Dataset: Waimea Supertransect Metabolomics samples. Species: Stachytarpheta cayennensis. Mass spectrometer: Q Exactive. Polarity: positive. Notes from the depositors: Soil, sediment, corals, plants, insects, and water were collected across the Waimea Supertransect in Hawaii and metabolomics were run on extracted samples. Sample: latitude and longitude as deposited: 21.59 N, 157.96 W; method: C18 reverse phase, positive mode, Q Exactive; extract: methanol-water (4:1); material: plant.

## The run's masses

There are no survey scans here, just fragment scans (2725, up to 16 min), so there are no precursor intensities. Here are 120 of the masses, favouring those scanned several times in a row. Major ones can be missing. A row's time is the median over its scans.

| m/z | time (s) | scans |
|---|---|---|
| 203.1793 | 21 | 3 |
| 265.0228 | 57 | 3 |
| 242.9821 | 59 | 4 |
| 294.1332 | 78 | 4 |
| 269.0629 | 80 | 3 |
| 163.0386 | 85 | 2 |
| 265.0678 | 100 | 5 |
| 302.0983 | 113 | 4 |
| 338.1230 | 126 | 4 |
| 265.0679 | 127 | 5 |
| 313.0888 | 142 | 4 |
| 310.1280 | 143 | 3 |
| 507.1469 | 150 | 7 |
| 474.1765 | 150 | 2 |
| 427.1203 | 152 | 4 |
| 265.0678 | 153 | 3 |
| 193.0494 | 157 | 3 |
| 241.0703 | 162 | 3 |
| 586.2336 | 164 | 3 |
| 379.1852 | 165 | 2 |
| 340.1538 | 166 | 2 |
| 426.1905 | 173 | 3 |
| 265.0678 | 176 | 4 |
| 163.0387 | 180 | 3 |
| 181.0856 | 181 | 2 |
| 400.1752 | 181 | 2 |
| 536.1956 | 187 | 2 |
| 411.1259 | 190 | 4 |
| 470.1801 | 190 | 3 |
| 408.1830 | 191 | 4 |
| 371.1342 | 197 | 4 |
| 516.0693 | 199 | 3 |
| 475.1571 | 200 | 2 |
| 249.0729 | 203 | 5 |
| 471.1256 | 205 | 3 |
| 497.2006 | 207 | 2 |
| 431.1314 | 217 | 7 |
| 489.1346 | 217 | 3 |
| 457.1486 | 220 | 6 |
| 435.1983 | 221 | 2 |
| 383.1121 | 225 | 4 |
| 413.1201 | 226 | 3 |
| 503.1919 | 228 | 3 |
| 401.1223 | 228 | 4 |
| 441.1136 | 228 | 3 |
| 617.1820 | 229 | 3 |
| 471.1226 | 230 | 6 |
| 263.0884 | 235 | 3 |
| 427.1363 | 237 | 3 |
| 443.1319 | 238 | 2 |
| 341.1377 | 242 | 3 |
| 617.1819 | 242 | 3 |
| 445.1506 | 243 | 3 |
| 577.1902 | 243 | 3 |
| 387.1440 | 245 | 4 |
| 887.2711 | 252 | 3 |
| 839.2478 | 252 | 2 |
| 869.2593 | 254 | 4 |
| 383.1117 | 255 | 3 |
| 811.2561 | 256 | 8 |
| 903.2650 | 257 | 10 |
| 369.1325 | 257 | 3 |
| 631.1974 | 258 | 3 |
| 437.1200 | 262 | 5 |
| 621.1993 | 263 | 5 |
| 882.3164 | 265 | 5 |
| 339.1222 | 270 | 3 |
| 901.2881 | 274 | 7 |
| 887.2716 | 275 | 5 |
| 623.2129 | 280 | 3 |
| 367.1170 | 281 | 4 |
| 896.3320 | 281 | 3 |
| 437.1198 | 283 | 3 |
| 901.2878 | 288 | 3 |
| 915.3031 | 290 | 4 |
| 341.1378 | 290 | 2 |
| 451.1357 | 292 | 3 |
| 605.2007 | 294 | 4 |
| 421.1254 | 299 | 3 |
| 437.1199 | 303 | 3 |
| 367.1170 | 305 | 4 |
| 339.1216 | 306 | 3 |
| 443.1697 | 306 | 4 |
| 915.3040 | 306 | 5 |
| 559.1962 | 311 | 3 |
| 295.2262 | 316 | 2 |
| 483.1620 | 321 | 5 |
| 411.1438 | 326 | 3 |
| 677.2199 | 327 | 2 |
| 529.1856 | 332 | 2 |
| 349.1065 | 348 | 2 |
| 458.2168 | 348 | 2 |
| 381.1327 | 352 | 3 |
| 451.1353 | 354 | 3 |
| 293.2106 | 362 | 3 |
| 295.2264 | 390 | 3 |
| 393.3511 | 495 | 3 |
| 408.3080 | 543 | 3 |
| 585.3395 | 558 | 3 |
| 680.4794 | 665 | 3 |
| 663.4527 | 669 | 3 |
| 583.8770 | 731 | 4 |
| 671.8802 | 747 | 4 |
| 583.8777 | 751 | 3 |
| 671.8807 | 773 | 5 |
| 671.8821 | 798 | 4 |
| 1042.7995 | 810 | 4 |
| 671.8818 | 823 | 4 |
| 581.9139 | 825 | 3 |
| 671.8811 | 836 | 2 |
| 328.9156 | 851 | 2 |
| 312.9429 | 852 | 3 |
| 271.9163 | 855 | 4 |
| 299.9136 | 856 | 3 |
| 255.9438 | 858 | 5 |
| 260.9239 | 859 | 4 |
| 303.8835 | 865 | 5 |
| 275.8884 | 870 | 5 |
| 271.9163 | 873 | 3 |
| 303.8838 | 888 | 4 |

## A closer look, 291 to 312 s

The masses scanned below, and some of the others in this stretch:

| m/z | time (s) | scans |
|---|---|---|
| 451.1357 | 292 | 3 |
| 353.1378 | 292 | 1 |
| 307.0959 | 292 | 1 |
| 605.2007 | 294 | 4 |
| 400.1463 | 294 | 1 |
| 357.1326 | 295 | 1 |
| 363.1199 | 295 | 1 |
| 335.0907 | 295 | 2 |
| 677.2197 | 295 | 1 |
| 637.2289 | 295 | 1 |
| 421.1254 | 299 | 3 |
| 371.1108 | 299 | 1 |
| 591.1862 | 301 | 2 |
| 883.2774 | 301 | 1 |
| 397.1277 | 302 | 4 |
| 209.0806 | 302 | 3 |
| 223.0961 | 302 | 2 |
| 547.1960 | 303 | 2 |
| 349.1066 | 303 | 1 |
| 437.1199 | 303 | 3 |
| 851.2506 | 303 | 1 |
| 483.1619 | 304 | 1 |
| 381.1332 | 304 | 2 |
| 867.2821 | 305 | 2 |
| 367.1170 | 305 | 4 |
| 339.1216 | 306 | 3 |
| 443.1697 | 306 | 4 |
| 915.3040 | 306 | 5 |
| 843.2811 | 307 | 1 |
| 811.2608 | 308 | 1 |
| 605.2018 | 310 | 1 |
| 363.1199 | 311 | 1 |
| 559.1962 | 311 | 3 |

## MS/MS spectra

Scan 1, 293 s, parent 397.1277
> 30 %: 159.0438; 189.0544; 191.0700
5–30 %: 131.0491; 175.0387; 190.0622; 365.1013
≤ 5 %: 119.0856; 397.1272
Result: The ion is C22H21O7+.
Peak formulas, by exact mass:
  397.1272 C22H21O7+ precursor
  365.1013 C21H17O6+ (CH4O lost)
  191.0700 C11H11O3+
  190.0622 C11H10O3+•
  189.0544 C11H9O3+
  175.0387 C10H7O3+
  159.0438 C10H7O2+
  131.0491 C9H7O+

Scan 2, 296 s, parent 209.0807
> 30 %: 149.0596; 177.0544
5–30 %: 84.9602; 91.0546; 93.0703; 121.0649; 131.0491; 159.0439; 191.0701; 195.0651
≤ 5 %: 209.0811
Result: The ion is C11H13O4+.
Peak formulas, by exact mass:
  209.0811 C11H13O4+ precursor
  195.0651 C10H11O4+ (CH2 lost)
  191.0701 C11H11O3+ (H2O lost)
  177.0544 C10H9O3+ (CH4O lost)
  159.0439 C10H7O2+
  149.0596 C9H9O2+ (C2H4O2 lost)
  131.0491 C9H7O+ (C2H6O3 lost)
  121.0649 C8H9O+ (C3H4O3 lost)
  93.0703 C7H9+
  91.0546 C7H7+

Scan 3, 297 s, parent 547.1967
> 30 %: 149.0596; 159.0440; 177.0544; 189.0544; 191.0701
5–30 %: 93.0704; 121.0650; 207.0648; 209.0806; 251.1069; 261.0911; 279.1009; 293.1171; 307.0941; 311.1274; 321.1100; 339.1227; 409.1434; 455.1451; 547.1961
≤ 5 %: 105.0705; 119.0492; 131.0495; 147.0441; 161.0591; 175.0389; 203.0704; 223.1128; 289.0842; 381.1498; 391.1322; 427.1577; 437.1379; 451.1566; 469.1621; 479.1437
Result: Small ions: 121.0650 C8H9O+, 93.0704 C7H9+.

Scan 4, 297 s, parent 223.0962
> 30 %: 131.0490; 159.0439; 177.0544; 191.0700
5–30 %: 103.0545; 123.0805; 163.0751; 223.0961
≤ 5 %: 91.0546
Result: The ion is C12H15O4+.
Peak formulas, by exact mass:
  223.0961 C12H15O4+ precursor
  191.0700 C11H11O3+ (CH4O lost)
  177.0544 C10H9O3+ (C2H6O lost)
  163.0751 C10H11O2+ (C2H4O2 lost)
  159.0439 C10H7O2+
  131.0490 C9H7O+ (C3H8O3 lost)
  123.0805 C8H11O+
  103.0545 C8H7+
  91.0546 C7H7+

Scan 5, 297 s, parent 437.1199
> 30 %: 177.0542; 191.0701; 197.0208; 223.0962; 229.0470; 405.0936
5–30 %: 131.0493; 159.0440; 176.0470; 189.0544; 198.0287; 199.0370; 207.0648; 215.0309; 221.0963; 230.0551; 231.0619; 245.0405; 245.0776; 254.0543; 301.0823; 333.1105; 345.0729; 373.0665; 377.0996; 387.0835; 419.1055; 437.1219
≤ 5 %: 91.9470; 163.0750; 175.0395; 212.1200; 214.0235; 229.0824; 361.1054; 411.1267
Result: Ion C22H22NaO8+, likely [M+Na]+ of C22H22O8; structure open.
Peak formulas, by exact mass:
  437.1219 C22H22NaO8+ precursor
  377.0996 C20H18NaO6+ (C2H4O2 lost)
  361.1054 C20H18NaO5+ (C2H4O3 lost)
  345.0729 C19H14NaO5+ (C3H8O3 lost)
  333.1105 C19H18NaO4+
  254.0543 C13H11NaO4+•
  229.0470 C11H10NaO4+
  223.0962 C12H15O4+
  221.0963 C16H13O+
  215.0309 C10H8NaO4+
  207.0648 C11H11O4+
  199.0370 C10H8NaO3+
  198.0287 C10H7NaO3+•
  197.0208 C10H6NaO3+
  191.0701 C11H11O3+
  189.0544 C11H9O3+
  177.0542 C10H9O3+
  163.0750 C10H11O2+
  159.0440 C10H7O2+
  131.0493 C9H7O+

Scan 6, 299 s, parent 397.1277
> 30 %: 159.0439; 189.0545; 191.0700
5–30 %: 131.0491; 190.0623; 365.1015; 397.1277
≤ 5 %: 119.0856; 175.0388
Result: The ion is C22H21O7+.
Peak formulas, by exact mass:
  397.1277 C22H21O7+ precursor
  365.1015 C21H17O6+ (CH4O lost)
  191.0700 C11H11O3+
  189.0545 C11H9O3+
  159.0439 C10H7O2+
  131.0491 C9H7O+

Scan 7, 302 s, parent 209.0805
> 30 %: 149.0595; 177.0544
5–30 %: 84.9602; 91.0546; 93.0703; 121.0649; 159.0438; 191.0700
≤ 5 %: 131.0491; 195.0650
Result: The ion is C11H13O4+.
Peak formulas, by exact mass:
  195.0650 C10H11O4+ (CH2 lost)
  191.0700 C11H11O3+ (H2O lost)
  177.0544 C10H9O3+ (CH4O lost)
  159.0438 C10H7O2+
  149.0595 C9H9O2+ (C2H4O2 lost)
  131.0491 C9H7O+ (C2H6O3 lost)
  121.0649 C8H9O+ (C3H4O3 lost)
  93.0703 C7H9+
  91.0546 C7H7+

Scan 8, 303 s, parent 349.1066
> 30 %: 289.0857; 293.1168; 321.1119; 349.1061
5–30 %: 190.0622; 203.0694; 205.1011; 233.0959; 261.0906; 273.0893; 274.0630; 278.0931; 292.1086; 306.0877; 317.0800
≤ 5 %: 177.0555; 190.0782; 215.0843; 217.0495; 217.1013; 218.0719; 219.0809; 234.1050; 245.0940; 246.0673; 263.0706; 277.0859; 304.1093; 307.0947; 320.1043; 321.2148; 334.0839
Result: Ion C21H17O5+, likely [M+H]+ of C21H16O5; structure open.
Peak formulas, by exact mass:
  349.1061 C21H17O5+ precursor
  321.1119 C20H17O4+ (CO lost)
  293.1168 C19H17O3+ (C2O2 lost)
  289.0857 C19H13O3+ (C2H4O2 lost)
  278.0931 C18H14O3+•
  277.0859 C18H13O3+ (C3H4O2 lost)
  274.0630 C18H10O3+•
  263.0706 C17H11O3+ (C4H6O2 lost)
  261.0906 C18H13O2+ (C3H4O3 lost)
  233.0959 C17H13O+
  219.0809 C16H11O+
  217.1013 C17H13+
  205.1011 C16H13+
  190.0622 C11H10O3+•
  177.0555 C10H9O3+

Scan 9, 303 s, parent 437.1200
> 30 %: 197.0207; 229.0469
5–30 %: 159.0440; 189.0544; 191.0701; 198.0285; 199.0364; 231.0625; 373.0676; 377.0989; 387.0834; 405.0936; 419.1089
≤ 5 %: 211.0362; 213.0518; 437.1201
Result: Ion C22H22NaO8+, likely [M+Na]+ of C22H22O8; structure open.
Peak formulas, by exact mass:
  437.1201 C22H22NaO8+ precursor
  377.0989 C20H18NaO6+ (C2H4O2 lost)
  231.0625 C11H12NaO4+
  229.0469 C11H10NaO4+
  199.0364 C10H8NaO3+
  197.0207 C10H6NaO3+
  191.0701 C11H11O3+
  189.0544 C11H9O3+
  159.0440 C10H7O2+

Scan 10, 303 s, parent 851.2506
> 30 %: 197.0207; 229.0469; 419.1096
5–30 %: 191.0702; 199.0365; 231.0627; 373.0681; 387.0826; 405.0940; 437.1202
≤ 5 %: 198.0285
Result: Appears at about the same time as scan 5, and the two masses fit one molecule, C22H22O8, as [M+Na]+ there and [2M+Na]+ here. The ion is then C44H44NaO16+.
Peak formulas, by exact mass:
  437.1202 C22H22NaO8+
  419.1096 C22H20NaO7+
  405.0940 C21H18NaO7+
  373.0681 C20H14NaO6+
  231.0627 C11H12NaO4+
  229.0469 C11H10NaO4+
  199.0365 C10H8NaO3+
  197.0207 C10H6NaO3+
  191.0702 C11H11O3+

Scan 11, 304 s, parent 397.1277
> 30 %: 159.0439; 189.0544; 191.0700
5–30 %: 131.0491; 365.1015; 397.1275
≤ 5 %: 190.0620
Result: The ion is C22H21O7+.
Peak formulas, by exact mass:
  397.1275 C22H21O7+ precursor
  365.1015 C21H17O6+ (CH4O lost)
  191.0700 C11H11O3+
  189.0544 C11H9O3+
  159.0439 C10H7O2+
  131.0491 C9H7O+

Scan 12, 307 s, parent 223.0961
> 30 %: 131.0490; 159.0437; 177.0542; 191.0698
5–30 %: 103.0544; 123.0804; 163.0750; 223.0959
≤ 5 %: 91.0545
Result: Ion C12H15O4+, likely [M+H]+ of C12H14O4; structure open.
Structure candidates for C12H14O4 [M+H]+, most likely first:
  dimethyl 2-benzylpropanedioate, COC(=O)C(Cc1ccccc1)C(=O)OC: 0.06
  dimethyl 3,3a,6,6a-tetrahydropentalene-1,4-dicarboxylate, COC(=O)C1=CCC2C(C(=O)OC)=CCC12: 0.04
  something else: 0.90
Peak formulas, by exact mass:
  223.0959 C12H15O4+ precursor
  191.0698 C11H11O3+ (CH4O lost)
  177.0542 C10H9O3+ (C2H6O lost)
  163.0750 C10H11O2+ (C2H4O2 lost)
  159.0437 C10H7O2+
  131.0490 C9H7O+ (C3H8O3 lost)
  123.0804 C8H11O+
  103.0544 C8H7+
  91.0545 C7H7+

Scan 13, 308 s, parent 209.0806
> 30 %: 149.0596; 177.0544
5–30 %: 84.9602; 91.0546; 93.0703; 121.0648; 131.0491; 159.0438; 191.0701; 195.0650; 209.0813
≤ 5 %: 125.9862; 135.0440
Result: The ion is C11H13O4+.
Peak formulas, by exact mass:
  209.0813 C11H13O4+ precursor
  195.0650 C10H11O4+ (CH2 lost)
  191.0701 C11H11O3+ (H2O lost)
  177.0544 C10H9O3+ (CH4O lost)
  159.0438 C10H7O2+
  149.0596 C9H9O2+ (C2H4O2 lost)
  131.0491 C9H7O+ (C2H6O3 lost)
  121.0648 C8H9O+ (C3H4O3 lost)
  93.0703 C7H9+
  91.0546 C7H7+

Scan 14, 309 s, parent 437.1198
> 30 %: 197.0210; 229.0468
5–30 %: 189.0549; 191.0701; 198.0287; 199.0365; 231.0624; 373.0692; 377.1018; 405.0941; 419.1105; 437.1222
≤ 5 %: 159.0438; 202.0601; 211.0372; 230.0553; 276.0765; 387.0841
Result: Ion C22H22NaO8+, likely [M+Na]+ of C22H22O8; structure open.
Peak formulas, by exact mass:
  437.1222 C22H22NaO8+ precursor
  419.1105 C22H20NaO7+ (H2O lost)
  405.0941 C21H18NaO7+ (CH4O lost)
  377.1018 C22H17O6+
  231.0624 C11H12NaO4+
  229.0468 C11H10NaO4+
  211.0372 C11H8NaO3+
  199.0365 C10H8NaO3+
  198.0287 C10H7NaO3+•
  197.0210 C10H6NaO3+
  191.0701 C11H11O3+
  189.0549 C11H9O3+
  159.0438 C10H7O2+

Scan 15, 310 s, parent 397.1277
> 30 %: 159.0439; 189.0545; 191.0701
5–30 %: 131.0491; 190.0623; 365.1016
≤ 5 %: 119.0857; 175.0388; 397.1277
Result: The ion is C22H21O7+.
Peak formulas, by exact mass:
  397.1277 C22H21O7+ precursor
  365.1016 C21H17O6+ (CH4O lost)
  191.0701 C11H11O3+
  189.0545 C11H9O3+
  175.0388 C10H7O3+
  159.0439 C10H7O2+
  131.0491 C9H7O+
  119.0857 C9H11+

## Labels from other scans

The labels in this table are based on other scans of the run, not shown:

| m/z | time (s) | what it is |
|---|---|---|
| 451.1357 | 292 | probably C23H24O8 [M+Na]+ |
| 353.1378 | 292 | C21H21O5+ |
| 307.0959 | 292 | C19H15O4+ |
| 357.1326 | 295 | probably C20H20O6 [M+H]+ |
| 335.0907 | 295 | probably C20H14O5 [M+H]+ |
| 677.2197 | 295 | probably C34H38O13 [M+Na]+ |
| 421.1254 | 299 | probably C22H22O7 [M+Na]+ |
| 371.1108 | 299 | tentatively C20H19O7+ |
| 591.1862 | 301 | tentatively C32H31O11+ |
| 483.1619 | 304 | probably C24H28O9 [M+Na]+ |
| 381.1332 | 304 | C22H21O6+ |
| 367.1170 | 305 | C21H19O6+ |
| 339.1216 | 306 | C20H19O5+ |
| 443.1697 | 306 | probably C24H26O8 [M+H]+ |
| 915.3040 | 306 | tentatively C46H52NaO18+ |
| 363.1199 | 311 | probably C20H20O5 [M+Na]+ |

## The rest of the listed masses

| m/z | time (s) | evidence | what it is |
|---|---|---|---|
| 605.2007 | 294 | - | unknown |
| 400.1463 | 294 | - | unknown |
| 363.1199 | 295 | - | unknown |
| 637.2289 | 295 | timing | probably [M+H-H2O]+ of the molecule that gives 677.2197 (C34H38O13) |
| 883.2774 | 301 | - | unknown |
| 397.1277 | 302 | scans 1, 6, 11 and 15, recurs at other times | C22H21O7+ (perhaps background, or a peak's tail) |
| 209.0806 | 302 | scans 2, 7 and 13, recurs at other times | C11H13O4+ (perhaps background, or a peak's tail) |
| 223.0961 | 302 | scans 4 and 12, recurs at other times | probably C12H14O4 [M+H]+ (perhaps background, or a peak's tail) |
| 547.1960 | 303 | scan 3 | unknown |
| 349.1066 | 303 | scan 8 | probably C21H16O5 [M+H]+ |
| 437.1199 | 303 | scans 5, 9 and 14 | probably C22H22O8 [M+Na]+ |
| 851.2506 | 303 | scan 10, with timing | probably [2M+Na]+ of the molecule that gives 437.1199 (C22H22O8) |
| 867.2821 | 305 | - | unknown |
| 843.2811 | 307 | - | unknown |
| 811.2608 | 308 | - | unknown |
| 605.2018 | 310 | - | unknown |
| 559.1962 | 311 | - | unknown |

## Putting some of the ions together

- At 295 s, 2 masses probably come from one molecule, C34H38O13: 677.2197 [M+Na]+ and 637.2289 [M+H-H2O]+.
- At 303 s, 2 masses probably come from one molecule, C22H22O8: 437.1199 [M+Na]+ and 851.2506 [2M+Na]+.